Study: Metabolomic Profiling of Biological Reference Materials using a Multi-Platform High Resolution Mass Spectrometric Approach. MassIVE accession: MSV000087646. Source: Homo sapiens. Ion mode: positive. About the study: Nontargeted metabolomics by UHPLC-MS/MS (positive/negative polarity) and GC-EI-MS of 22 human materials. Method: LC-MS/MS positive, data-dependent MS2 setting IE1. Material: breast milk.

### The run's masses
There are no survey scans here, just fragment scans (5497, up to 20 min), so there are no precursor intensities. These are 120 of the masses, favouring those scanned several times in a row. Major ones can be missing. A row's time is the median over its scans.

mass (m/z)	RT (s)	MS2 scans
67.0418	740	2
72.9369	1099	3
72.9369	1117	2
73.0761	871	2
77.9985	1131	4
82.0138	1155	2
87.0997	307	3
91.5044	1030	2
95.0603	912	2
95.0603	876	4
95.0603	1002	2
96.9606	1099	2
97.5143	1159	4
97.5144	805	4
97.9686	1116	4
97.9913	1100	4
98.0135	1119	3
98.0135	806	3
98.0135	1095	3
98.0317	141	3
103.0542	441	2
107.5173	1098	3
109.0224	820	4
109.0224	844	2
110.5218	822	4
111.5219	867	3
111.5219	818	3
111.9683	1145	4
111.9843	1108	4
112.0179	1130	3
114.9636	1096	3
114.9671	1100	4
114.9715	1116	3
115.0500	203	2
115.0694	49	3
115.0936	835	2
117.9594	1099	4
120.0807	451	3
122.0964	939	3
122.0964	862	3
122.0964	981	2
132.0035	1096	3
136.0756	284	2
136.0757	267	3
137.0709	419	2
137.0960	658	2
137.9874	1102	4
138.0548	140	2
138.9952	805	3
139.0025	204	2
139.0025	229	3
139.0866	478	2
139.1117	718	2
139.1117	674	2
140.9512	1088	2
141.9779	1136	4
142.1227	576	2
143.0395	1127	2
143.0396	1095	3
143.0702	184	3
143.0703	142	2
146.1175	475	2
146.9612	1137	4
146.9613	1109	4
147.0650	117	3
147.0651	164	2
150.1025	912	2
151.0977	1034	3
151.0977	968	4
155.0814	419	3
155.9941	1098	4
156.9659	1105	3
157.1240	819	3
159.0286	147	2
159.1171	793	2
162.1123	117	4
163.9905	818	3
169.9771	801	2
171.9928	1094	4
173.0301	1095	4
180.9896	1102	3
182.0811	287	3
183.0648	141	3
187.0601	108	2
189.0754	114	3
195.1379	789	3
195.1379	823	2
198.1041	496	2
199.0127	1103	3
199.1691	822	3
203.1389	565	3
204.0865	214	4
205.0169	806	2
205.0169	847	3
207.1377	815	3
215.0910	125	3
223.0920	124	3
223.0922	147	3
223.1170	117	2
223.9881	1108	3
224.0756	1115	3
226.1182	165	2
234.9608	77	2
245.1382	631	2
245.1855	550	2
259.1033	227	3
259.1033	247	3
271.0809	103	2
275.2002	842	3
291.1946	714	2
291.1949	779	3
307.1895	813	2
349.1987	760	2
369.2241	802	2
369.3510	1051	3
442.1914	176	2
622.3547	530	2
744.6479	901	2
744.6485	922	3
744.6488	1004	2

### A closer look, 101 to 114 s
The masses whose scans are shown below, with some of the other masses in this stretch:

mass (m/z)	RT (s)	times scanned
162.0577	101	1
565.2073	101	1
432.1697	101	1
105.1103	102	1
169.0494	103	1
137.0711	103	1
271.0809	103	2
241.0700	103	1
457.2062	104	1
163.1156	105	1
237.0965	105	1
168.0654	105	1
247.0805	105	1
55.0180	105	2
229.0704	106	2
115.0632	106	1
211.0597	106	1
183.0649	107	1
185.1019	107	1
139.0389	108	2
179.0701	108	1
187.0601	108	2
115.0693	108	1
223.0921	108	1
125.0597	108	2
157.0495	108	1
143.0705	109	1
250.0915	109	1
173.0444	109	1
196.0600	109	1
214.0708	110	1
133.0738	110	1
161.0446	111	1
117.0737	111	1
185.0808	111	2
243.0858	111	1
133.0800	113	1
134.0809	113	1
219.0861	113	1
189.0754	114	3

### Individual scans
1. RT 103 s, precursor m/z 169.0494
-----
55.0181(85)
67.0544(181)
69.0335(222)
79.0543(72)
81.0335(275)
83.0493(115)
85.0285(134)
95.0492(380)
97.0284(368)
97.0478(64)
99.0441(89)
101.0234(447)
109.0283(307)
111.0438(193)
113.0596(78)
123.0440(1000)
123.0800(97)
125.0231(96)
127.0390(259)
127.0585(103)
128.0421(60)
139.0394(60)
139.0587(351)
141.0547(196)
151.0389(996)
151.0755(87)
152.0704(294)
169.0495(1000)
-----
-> The ion is C8H9O4+.
Fragment ions:
m/z 55.0181 C3H3O+ (C5H6O3 lost)
m/z 67.0544 C5H7+ (C3H2O4 lost)
m/z 69.0335 C4H5O+ (C4H4O3 lost)
m/z 79.0543 C6H7+ (C2H2O4 lost)
m/z 81.0335 C5H5O+ (C3H4O3 lost)
m/z 83.0493 C5H7O+ (C3H2O3 lost)
m/z 85.0285 C4H5O2+ (C4H4O2 lost)
m/z 95.0492 C6H7O+ (C2H2O3 lost)
m/z 97.0284 C5H5O2+ (C3H4O2 lost)
m/z 99.0441 C5H7O2+ (C3H2O2 lost)
m/z 101.0234 C4H5O3+ (C4H4O lost)
m/z 109.0283 C6H5O2+ (C2H4O2 lost)
m/z 111.0438 C6H7O2+ (C2H2O2 lost)
m/z 113.0596 C6H9O2+ (C2O2 lost)
m/z 123.0440 C7H7O2+ (CH2O2 lost)
m/z 125.0231 C6H5O3+ (C2H4O lost)
m/z 127.0390 C6H7O3+ (C2H2O lost)
m/z 139.0394 C7H7O3+ (CH2O lost)
m/z 141.0547 C7H9O3+ (CO lost)
m/z 151.0389 C8H7O3+ (H2O lost)
m/z 169.0495 C8H9O4+ precursor

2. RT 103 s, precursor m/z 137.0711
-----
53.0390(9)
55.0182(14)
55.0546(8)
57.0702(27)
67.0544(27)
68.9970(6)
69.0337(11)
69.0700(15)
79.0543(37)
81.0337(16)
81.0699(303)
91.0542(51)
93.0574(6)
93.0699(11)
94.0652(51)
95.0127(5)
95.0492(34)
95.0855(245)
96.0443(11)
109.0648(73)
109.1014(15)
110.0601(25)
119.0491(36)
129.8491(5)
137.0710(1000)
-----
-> The ion is C7H9N2O+.
Fragment ions:
m/z 55.0182 C3H3O+ (C4H6N2 lost)
m/z 67.0544 C5H7+ (C2H2N2O lost)
m/z 69.0700 C5H9+ (C2N2O lost)
m/z 79.0543 C6H7+ (CH2N2O lost)
m/z 81.0337 C5H5O+ (C2H4N2 lost)
m/z 81.0699 C6H9+ (CN2O lost)
m/z 94.0652 C6H8N+ (HNCO lost)
m/z 95.0492 C6H7O+ (CH2N2 lost)
m/z 110.0601 C6H8NO+ (HCN lost)
m/z 137.0710 C7H9N2O+ precursor

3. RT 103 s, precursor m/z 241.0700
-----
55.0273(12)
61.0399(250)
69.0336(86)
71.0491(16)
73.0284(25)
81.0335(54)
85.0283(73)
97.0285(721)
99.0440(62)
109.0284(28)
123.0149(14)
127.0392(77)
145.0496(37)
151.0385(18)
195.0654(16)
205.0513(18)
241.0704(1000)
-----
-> The ion is C11H13O6+.
Fragment ions:
m/z 69.0336 C4H5O+ (C7H8O5 lost)
m/z 81.0335 C5H5O+ (C6H8O5 lost)
m/z 85.0283 C4H5O2+ (C7H8O4 lost)
m/z 97.0285 C5H5O2+ (C6H8O4 lost)
m/z 99.0440 C5H7O2+ (C6H6O4 lost)
m/z 127.0392 C6H7O3+ (C5H6O3 lost)
m/z 145.0496 C6H9O4+ (C5H4O2 lost)
m/z 241.0704 C11H13O6+ precursor

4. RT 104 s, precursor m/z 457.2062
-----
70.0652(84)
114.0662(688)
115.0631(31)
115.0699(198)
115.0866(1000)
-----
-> Low-mass fragments fit 115.0866 C5H11N2O+, 114.0662 C4H8N3O+, 70.0652 C4H8N+. Formula: undetermined. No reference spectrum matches.

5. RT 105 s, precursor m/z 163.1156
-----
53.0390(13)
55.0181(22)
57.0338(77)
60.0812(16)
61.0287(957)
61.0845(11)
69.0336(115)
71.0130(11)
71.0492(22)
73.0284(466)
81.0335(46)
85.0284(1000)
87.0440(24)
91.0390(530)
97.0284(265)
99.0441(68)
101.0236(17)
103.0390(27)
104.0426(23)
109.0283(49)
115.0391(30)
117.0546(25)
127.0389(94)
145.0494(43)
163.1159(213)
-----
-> Tentative composition C7H16NO3+. What was isolated is the M+1 isotope of that ion.

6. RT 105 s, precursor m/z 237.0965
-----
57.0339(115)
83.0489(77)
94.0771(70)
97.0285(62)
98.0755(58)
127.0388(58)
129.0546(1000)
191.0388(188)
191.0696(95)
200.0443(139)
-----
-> Tentative composition C9H17O7+. Another ion of the same compound would help confirm this.
Fragment ions:
m/z 57.0339 C3H5O+ (C6H12O6 lost)
m/z 83.0489 C5H7O+ (C4H10O6 lost)
m/z 97.0285 C5H5O2+
m/z 127.0388 C6H7O3+
m/z 129.0546 C6H9O3+ (C3H8O4 lost)

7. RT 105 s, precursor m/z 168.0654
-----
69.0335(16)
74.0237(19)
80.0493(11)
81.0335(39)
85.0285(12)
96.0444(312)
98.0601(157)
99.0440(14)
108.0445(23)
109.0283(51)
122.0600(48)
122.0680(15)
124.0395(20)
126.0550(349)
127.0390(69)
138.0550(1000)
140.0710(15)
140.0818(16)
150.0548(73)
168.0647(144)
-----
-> The ion is C8H10NO3+.
Fragment ions:
m/z 96.0444 C5H6NO+ (C3H4O2 lost)
m/z 98.0601 C5H8NO+ (C3H2O2 lost)
m/z 109.0283 C6H5O2+ (C2H5NO lost)
m/z 122.0600 C7H8NO+ (CH2O2 lost)
m/z 126.0550 C6H8NO2+ (C2H2O lost)
m/z 127.0390 C6H7O3+ (C2H3N lost)
m/z 138.0550 C7H8NO2+ (CH2O lost)
m/z 150.0548 C8H8NO2+ (H2O lost)
m/z 168.0647 C8H10NO3+ precursor

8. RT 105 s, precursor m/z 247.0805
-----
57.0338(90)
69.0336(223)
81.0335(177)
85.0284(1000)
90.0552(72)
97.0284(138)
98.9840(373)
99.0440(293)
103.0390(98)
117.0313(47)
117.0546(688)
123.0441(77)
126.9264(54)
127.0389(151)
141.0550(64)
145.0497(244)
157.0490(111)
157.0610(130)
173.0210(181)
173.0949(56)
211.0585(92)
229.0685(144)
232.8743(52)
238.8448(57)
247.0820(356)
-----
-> Tentative composition C10H15O7+. Another ion of the same compound would help confirm this.
Fragment ions:
m/z 57.0338 C3H5O+ (C7H10O6 lost)
m/z 69.0336 C4H5O+ (C6H10O6 lost)
m/z 81.0335 C5H5O+ (C5H10O6 lost)
m/z 85.0284 C4H5O2+ (C6H10O5 lost)
m/z 97.0284 C5H5O2+ (C5H10O5 lost)
m/z 99.0440 C5H7O2+ (C5H8O5 lost)
m/z 103.0390 C4H7O3+ (C6H8O4 lost)
m/z 117.0546 C5H9O3+ (C5H6O4 lost)
m/z 123.0441 C7H7O2+ (C3H8O5 lost)
m/z 127.0389 C6H7O3+ (C4H8O4 lost)
m/z 141.0550 C7H9O3+ (C3H6O4 lost)
m/z 145.0497 C6H9O4+ (C4H6O3 lost)
m/z 157.0490 C7H9O4+ (C3H6O3 lost)
m/z 247.0820 C10H15O7+ precursor

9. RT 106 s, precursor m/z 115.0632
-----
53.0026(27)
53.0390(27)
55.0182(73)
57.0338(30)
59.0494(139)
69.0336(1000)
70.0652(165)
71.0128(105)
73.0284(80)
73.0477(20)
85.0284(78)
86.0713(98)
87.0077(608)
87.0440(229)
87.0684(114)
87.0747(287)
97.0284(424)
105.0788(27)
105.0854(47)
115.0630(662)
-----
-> Losses from the precursor: CO to 87.0684. Low-mass fragments fit 87.0440 C4H7O2+, 85.0284 C4H5O2+, 73.0284 C3H5O2+, 71.0128 C3H3O2+, 70.0652 C4H8N+, 69.0336 C4H5O+, 59.0494 C3H7O+, 55.0182 C3H3O+. Formula: undetermined. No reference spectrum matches.

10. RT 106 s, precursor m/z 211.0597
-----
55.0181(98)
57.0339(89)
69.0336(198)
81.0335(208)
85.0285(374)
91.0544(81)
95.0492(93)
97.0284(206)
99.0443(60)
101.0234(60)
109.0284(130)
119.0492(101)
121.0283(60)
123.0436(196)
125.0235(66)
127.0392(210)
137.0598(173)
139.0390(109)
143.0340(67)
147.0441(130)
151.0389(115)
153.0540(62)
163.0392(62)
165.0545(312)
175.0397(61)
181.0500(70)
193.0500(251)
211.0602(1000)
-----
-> The ion is C10H11O5+.
Fragment ions:
m/z 55.0181 C3H3O+ (C7H8O4 lost)
m/z 57.0339 C3H5O+ (C7H6O4 lost)
m/z 69.0336 C4H5O+ (C6H6O4 lost)
m/z 81.0335 C5H5O+ (C5H6O4 lost)
m/z 85.0285 C4H5O2+ (C6H6O3 lost)
m/z 91.0544 C7H7+ (C3H4O5 lost)
m/z 95.0492 C6H7O+ (C4H4O4 lost)
m/z 97.0284 C5H5O2+ (C5H6O3 lost)
m/z 99.0443 C5H7O2+ (C5H4O3 lost)
m/z 101.0234 C4H5O3+ (C6H6O2 lost)
m/z 109.0284 C6H5O2+ (C4H6O3 lost)
m/z 119.0492 C8H7O+ (C2H4O4 lost)
m/z 121.0283 C7H5O2+ (C3H6O3 lost)
m/z 123.0436 C7H7O2+ (C3H4O3 lost)
m/z 125.0235 C6H5O3+ (C4H6O2 lost)
m/z 127.0392 C6H7O3+ (C4H4O2 lost)
m/z 137.0598 C8H9O2+ (C2H2O3 lost)
m/z 139.0390 C7H7O3+ (C3H4O2 lost)
m/z 143.0340 C6H7O4+ (C4H4O lost)
m/z 147.0441 C9H7O2+ (CH2O2 + H2O lost)
m/z 151.0389 C8H7O3+ (C2H4O2 lost)
m/z 153.0540 C8H9O3+ (C2H2O2 lost)
m/z 163.0392 C9H7O3+ (CH4O2 lost)
m/z 165.0545 C9H9O3+ (CH2O2 lost)
m/z 175.0397 C10H7O3+ (2 H2O lost)
m/z 181.0500 C9H9O4+ (CH2O lost)
m/z 193.0500 C10H9O4+ (H2O lost)
m/z 211.0602 C10H11O5+ precursor

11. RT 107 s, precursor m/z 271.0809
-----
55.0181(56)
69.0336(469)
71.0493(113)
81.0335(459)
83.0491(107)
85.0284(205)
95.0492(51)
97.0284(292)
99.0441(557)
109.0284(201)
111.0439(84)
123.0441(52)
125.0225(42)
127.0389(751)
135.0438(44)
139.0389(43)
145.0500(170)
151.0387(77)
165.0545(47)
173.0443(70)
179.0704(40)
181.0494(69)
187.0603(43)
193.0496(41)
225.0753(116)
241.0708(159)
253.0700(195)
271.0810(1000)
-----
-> The ion is C12H15O7+.
Fragment ions:
m/z 55.0181 C3H3O+
m/z 69.0336 C4H5O+
m/z 71.0493 C4H7O+
m/z 81.0335 C5H5O+ (C7H10O6 lost)
m/z 83.0491 C5H7O+ (C7H8O6 lost)
m/z 85.0284 C4H5O2+ (C8H10O5 lost)
m/z 95.0492 C6H7O+ (C6H8O6 lost)
m/z 97.0284 C5H5O2+ (C7H10O5 lost)
m/z 99.0441 C5H7O2+ (C7H8O5 lost)
m/z 109.0284 C6H5O2+ (C6H10O5 lost)
m/z 111.0439 C6H7O2+ (C6H8O5 lost)
m/z 123.0441 C7H7O2+ (C5H8O5 lost)
m/z 125.0225 C6H5O3+ (C6H10O4 lost)
m/z 127.0389 C6H7O3+ (C6H8O4 lost)
m/z 135.0438 C8H7O2+ (C4H8O5 lost)
m/z 139.0389 C7H7O3+ (C5H8O4 lost)
m/z 145.0500 C6H9O4+ (C6H6O3 lost)
m/z 151.0387 C8H7O3+ (C4H8O4 lost)
m/z 165.0545 C9H9O3+ (C3H6O4 lost)
m/z 173.0443 C7H9O5+ (C5H6O2 lost)
m/z 179.0704 C10H11O3+ (C2H4O4 lost)
m/z 181.0494 C9H9O4+ (C3H6O3 lost)
m/z 187.0603 C8H11O5+ (C4H4O2 lost)
m/z 193.0496 C10H9O4+ (C2H6O3 lost)
m/z 225.0753 C11H13O5+ (CH2O2 lost)
m/z 241.0708 C11H13O6+ (CH2O lost)
m/z 253.0700 C12H13O6+ (H2O lost)
m/z 271.0810 C12H15O7+ precursor

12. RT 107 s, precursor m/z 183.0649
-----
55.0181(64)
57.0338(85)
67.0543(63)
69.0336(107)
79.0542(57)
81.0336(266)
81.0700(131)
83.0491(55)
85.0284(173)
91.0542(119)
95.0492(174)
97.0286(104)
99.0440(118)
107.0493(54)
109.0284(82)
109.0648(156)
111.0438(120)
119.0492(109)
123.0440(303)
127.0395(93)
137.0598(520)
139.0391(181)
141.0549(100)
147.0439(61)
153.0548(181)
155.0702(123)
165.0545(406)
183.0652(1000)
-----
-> The ion is C9H11O4+.
Fragment ions:
m/z 55.0181 C3H3O+ (C6H8O3 lost)
m/z 57.0338 C3H5O+ (C6H6O3 lost)
m/z 67.0543 C5H7+ (C4H4O4 lost)
m/z 69.0336 C4H5O+ (C5H6O3 lost)
m/z 79.0542 C6H7+ (C3H4O4 lost)
m/z 81.0336 C5H5O+ (C4H6O3 lost)
m/z 81.0700 C6H9+ (C3H2O4 lost)
m/z 83.0491 C5H7O+ (C4H4O3 lost)
m/z 85.0284 C4H5O2+ (C5H6O2 lost)
m/z 91.0542 C7H7+ (C2H4O4 lost)
m/z 95.0492 C6H7O+ (C3H4O3 lost)
m/z 97.0286 C5H5O2+ (C4H6O2 lost)
m/z 99.0440 C5H7O2+ (C4H4O2 lost)
m/z 107.0493 C7H7O+ (C2H4O3 lost)
m/z 109.0284 C6H5O2+ (C3H6O2 lost)
m/z 109.0648 C7H9O+ (C2H2O3 lost)
m/z 111.0438 C6H7O2+ (C3H4O2 lost)
m/z 119.0492 C8H7O+ (CH2O2 + H2O lost)
m/z 123.0440 C7H7O2+ (C2H4O2 lost)
m/z 127.0395 C6H7O3+ (C3H4O lost)
m/z 137.0598 C8H9O2+ (CH2O2 lost)
m/z 139.0391 C7H7O3+ (C2H4O lost)
m/z 141.0549 C7H9O3+ (C2H2O lost)
m/z 147.0439 C9H7O2+ (2 H2O lost)
m/z 153.0548 C8H9O3+ (CH2O lost)
m/z 155.0702 C8H11O3+ (CO lost)
m/z 165.0545 C9H9O3+ (H2O lost)
m/z 183.0652 C9H11O4+ precursor

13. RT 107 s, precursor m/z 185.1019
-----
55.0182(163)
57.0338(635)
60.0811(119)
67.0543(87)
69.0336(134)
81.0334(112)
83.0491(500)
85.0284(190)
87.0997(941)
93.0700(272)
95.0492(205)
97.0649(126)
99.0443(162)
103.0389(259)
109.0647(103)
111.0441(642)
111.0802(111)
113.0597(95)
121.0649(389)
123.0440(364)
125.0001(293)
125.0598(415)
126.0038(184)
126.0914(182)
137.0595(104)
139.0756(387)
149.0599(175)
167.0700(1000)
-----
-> Tentative composition C6H17O6+. Another ion of the same compound would help confirm this.

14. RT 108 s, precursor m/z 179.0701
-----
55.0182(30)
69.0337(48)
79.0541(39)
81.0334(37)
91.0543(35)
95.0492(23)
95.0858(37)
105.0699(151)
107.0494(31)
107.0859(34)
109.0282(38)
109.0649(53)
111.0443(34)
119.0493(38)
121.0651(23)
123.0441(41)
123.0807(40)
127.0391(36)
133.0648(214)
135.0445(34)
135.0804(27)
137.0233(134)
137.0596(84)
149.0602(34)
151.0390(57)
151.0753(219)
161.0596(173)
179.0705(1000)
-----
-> The ion is C10H11O3+.
Fragment ions:
m/z 55.0182 C3H3O+ (C7H8O2 lost)
m/z 69.0337 C4H5O+ (C6H6O2 lost)
m/z 79.0541 C6H7+ (C4H4O3 lost)
m/z 81.0334 C5H5O+ (C5H6O2 lost)
m/z 91.0543 C7H7+ (C3H4O3 lost)
m/z 95.0492 C6H7O+ (C4H4O2 lost)
m/z 95.0858 C7H11+ (C3O3 lost)
m/z 105.0699 C8H9+ (C2H2O3 lost)
m/z 107.0494 C7H7O+ (C3H4O2 lost)
m/z 107.0859 C8H11+ (C2O3 lost)
m/z 109.0282 C6H5O2+ (C4H6O lost)
m/z 109.0649 C7H9O+ (C3H2O2 lost)
m/z 111.0443 C6H7O2+ (C4H4O lost)
m/z 119.0493 C8H7O+ (C2H4O2 lost)
m/z 121.0651 C8H9O+ (C2H2O2 lost)
m/z 123.0441 C7H7O2+ (C3H4O lost)
m/z 123.0807 C8H11O+ (C2O2 lost)
m/z 127.0391 C6H7O3+ (C4H4 lost)
m/z 133.0648 C9H9O+ (CH2O2 lost)
m/z 135.0445 C8H7O2+ (C2H4O lost)
m/z 135.0804 C9H11O+ (CO2 lost)
m/z 137.0233 C7H5O3+ (C3H6 lost)
m/z 137.0596 C8H9O2+ (C2H2O lost)
m/z 149.0602 C9H9O2+ (CH2O lost)
m/z 151.0390 C8H7O3+ (C2H4 lost)
m/z 151.0753 C9H11O2+ (CO lost)
m/z 161.0596 C10H9O2+ (H2O lost)
m/z 179.0705 C10H11O3+ precursor

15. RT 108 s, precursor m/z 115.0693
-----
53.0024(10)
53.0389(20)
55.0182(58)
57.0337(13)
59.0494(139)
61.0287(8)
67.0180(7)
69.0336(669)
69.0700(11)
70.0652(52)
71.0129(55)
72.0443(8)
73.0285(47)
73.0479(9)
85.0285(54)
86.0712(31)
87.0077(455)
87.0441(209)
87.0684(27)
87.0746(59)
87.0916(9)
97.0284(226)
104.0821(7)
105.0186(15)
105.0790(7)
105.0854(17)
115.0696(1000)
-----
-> Formula: undetermined. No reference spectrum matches.

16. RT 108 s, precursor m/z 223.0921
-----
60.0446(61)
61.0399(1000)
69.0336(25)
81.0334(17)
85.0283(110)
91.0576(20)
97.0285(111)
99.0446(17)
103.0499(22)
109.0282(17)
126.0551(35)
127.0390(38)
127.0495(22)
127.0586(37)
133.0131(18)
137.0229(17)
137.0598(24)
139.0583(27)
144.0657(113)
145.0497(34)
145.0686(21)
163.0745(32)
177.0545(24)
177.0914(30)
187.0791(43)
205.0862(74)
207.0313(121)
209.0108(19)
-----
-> Tentatively NC(=O)NC1OC(CO)C(O)C(O)C1O (C7H14N2O6, [M+H]+). Likely class: Organooxygen compounds.
Fragment ions:
m/z 60.0446 C2H6NO+ (C5H9NO5 lost)
m/z 85.0283 C4H5O2+ (C3H10N2O4 lost)
m/z 97.0285 C5H5O2+
m/z 144.0657 C6H10NO3+ (CH5NO3 lost)
Possible structures for C7H14N2O6 [M+H]+ (probability):
NC(=O)NC1OC(CO)C(O)C(O)C1O 0.53
other 0.47

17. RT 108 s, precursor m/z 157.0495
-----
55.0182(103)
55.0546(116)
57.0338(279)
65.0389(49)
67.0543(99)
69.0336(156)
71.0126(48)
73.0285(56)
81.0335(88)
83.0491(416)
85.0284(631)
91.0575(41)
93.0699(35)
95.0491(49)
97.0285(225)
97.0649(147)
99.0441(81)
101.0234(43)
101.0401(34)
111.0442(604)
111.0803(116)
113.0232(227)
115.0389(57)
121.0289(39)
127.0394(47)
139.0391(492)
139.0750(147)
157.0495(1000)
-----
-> The ion is C7H9O4+.
Fragment ions:
m/z 55.0182 C3H3O+ (C4H6O3 lost)
m/z 55.0546 C4H7+ (C3H2O4 lost)
m/z 57.0338 C3H5O+ (C4H4O3 lost)
m/z 65.0389 C5H5+ (C2H4O4 lost)
m/z 67.0543 C5H7+ (C2H2O4 lost)
m/z 69.0336 C4H5O+ (C3H4O3 lost)
m/z 71.0126 C3H3O2+ (C4H6O2 lost)
m/z 73.0285 C3H5O2+ (C4H4O2 lost)
m/z 81.0335 C5H5O+ (C2H4O3 lost)
m/z 83.0491 C5H7O+ (C2H2O3 lost)
m/z 85.0284 C4H5O2+ (C3H4O2 lost)
m/z 95.0491 C6H7O+ (CH2O3 lost)
m/z 97.0285 C5H5O2+ (C2H4O2 lost)
m/z 99.0441 C5H7O2+ (C2H2O2 lost)
m/z 101.0234 C4H5O3+ (C3H4O lost)
m/z 111.0442 C6H7O2+ (CH2O2 lost)
m/z 113.0232 C5H5O3+ (C2H4O lost)
m/z 115.0389 C5H7O3+ (C2H2O lost)
m/z 121.0289 C7H5O2+ (2 H2O lost)
m/z 127.0394 C6H7O3+ (CH2O lost)
m/z 139.0391 C7H7O3+ (H2O lost)
m/z 157.0495 C7H9O4+ precursor

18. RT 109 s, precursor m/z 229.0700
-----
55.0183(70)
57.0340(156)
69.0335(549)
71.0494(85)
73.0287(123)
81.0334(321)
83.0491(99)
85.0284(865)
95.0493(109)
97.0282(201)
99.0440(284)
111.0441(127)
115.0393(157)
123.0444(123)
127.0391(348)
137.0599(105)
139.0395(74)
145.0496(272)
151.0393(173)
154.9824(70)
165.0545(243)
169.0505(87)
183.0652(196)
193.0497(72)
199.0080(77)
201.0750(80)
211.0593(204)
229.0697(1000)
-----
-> The ion is C10H13O6+.
Fragment ions:
m/z 55.0183 C3H3O+ (C7H10O5 lost)
m/z 57.0340 C3H5O+ (C7H8O5 lost)
m/z 69.0335 C4H5O+ (C6H8O5 lost)
m/z 71.0494 C4H7O+ (C6H6O5 lost)
m/z 73.0287 C3H5O2+ (C7H8O4 lost)
m/z 81.0334 C5H5O+ (C5H8O5 lost)
m/z 83.0491 C5H7O+ (C5H6O5 lost)
m/z 85.0284 C4H5O2+ (C6H8O4 lost)
m/z 95.0493 C6H7O+ (C4H6O5 lost)
m/z 97.0282 C5H5O2+ (C5H8O4 lost)
m/z 99.0440 C5H7O2+ (C5H6O4 lost)
m/z 111.0441 C6H7O2+ (C4H6O4 lost)
m/z 115.0393 C5H7O3+ (C5H6O3 lost)
m/z 123.0444 C7H7O2+ (C3H6O4 lost)
m/z 127.0391 C6H7O3+ (C4H6O3 lost)
m/z 137.0599 C8H9O2+ (C2H4O4 lost)
m/z 139.0395 C7H7O3+ (C3H6O3 lost)
m/z 145.0496 C6H9O4+ (C4H4O2 lost)
m/z 151.0393 C8H7O3+ (C2H6O3 lost)
m/z 165.0545 C9H9O3+ (CH2O2 + H2O lost)
m/z 169.0505 C8H9O4+ (C2H4O2 lost)
m/z 183.0652 C9H11O4+ (CH2O2 lost)
m/z 193.0497 C10H9O4+ (2 H2O lost)
m/z 201.0750 C9H13O5+ (CO lost)
m/z 211.0593 C10H11O5+ (H2O lost)
m/z 229.0697 C10H13O6+ precursor

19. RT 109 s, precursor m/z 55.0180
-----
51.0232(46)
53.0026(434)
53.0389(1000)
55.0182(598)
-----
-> The ion is C3H3O+. May be an in-source fragment.

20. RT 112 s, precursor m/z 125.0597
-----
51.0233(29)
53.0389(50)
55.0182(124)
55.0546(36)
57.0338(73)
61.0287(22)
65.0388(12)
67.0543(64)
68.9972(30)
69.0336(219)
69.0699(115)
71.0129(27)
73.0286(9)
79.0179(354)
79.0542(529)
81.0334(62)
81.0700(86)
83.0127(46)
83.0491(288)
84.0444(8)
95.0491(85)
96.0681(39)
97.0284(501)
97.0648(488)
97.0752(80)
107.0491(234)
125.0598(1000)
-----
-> The ion is C7H9O2+.
Fragment ions:
m/z 51.0233 C4H3+ (C3H6O2 lost)
m/z 53.0389 C4H5+ (C3H4O2 lost)
m/z 55.0182 C3H3O+ (C4H6O lost)
m/z 55.0546 C4H7+ (C3H2O2 lost)
m/z 57.0338 C3H5O+ (C4H4O lost)
m/z 61.0287 C2H5O2+ (C5H4 lost)
m/z 67.0543 C5H7+ (C2H2O2 lost)
m/z 68.9972 C3HO2+ (C4H8 lost)
m/z 69.0336 C4H5O+ (C3H4O lost)
m/z 69.0699 C5H9+ (C2O2 lost)
m/z 71.0129 C3H3O2+ (C4H6 lost)
m/z 79.0179 C5H3O+ (C2H6O lost)
m/z 79.0542 C6H7+ (CH2O2 lost)
m/z 81.0334 C5H5O+ (C2H4O lost)
m/z 81.0700 C6H9+ (CO2 lost)
m/z 83.0127 C4H3O2+ (C3H6 lost)
m/z 83.0491 C5H7O+ (C2H2O lost)
m/z 95.0491 C6H7O+ (CH2O lost)
m/z 97.0284 C5H5O2+ (C2H4 lost)
m/z 97.0648 C6H9O+ (CO lost)
m/z 107.0491 C7H7O+ (H2O lost)
m/z 125.0598 C7H9O2+ precursor

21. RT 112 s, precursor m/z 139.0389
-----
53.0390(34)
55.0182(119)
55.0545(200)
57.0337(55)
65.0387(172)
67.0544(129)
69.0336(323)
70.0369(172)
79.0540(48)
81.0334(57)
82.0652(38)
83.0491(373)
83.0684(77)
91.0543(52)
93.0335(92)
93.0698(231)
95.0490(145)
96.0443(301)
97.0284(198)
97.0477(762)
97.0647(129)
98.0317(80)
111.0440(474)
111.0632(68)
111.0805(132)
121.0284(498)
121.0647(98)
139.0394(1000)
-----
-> The ion is C7H7O3+.
Fragment ions:
m/z 53.0390 C4H5+ (C3H2O3 lost)
m/z 55.0182 C3H3O+ (C4H4O2 lost)
m/z 55.0545 C4H7+ (C3O3 lost)
m/z 57.0337 C3H5O+ (C4H2O2 lost)
m/z 65.0387 C5H5+ (C2H2O3 lost)
m/z 67.0544 C5H7+ (C2O3 lost)
m/z 69.0336 C4H5O+ (C3H2O2 lost)
m/z 81.0334 C5H5O+ (C2H2O2 lost)
m/z 83.0491 C5H7O+ (C2O2 lost)
m/z 93.0335 C6H5O+ (CH2O2 lost)
m/z 95.0490 C6H7O+ (CO2 lost)
m/z 97.0284 C5H5O2+ (C2H2O lost)
m/z 111.0440 C6H7O2+ (CO lost)
m/z 121.0284 C7H5O2+ (H2O lost)
m/z 139.0394 C7H7O3+ precursor

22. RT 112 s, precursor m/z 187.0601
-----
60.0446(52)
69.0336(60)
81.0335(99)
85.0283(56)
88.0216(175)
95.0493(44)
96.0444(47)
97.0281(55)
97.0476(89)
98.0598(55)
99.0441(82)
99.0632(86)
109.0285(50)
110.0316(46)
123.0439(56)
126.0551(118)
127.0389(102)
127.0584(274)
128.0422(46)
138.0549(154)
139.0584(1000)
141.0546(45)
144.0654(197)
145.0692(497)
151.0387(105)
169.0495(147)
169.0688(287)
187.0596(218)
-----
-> Tentative composition C8H11O5+. Some main peaks are unassigned, so the spectrum may be mixed.

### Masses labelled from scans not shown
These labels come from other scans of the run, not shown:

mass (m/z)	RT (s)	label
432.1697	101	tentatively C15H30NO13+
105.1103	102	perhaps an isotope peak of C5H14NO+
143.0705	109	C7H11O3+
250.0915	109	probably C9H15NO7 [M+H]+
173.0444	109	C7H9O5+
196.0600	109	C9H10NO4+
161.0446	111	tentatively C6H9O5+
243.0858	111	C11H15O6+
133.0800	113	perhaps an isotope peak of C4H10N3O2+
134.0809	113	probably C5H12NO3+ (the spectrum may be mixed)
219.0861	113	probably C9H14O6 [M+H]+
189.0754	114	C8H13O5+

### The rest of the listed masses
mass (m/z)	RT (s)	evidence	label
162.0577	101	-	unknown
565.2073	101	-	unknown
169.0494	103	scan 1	C8H9O4+
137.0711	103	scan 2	C7H9N2O+
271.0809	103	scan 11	C12H15O7+
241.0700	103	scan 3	C11H13O6+
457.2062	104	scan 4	unknown
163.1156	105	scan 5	perhaps an isotope peak of C7H16NO3+
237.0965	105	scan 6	tentatively C9H17O7+
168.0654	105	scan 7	C8H10NO3+
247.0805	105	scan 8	tentatively C10H15O7+
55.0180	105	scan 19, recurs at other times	probably C3H3O+ (perhaps background, or a peak's tail)
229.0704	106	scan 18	C10H13O6+
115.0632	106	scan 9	unknown
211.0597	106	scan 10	C10H11O5+
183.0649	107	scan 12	C9H11O4+
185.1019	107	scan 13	tentatively C6H17O6+
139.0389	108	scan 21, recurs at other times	C7H7O3+ (perhaps background, or a peak's tail)
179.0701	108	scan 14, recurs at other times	C10H11O3+ (perhaps background, or a peak's tail)
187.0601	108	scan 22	tentatively C8H11O5+ (the spectrum may be mixed)
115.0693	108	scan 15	unknown
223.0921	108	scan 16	tentatively NC(=O)NC1OC(CO)C(O)C(O)C1O, C7H14N2O6 [M+H]+
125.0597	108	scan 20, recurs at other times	C7H9O2+ (perhaps background, or a peak's tail)
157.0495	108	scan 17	C7H9O4+
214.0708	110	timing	probably [M+H-2H2O]+ of the molecule that gives 250.0915 (C9H15NO7)
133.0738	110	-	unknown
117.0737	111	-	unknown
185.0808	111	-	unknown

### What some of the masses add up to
- At 109 s, 2 masses probably come from one molecule, C9H15NO7: 250.0915 [M+H]+ and 214.0708 [M+H-2H2O]+.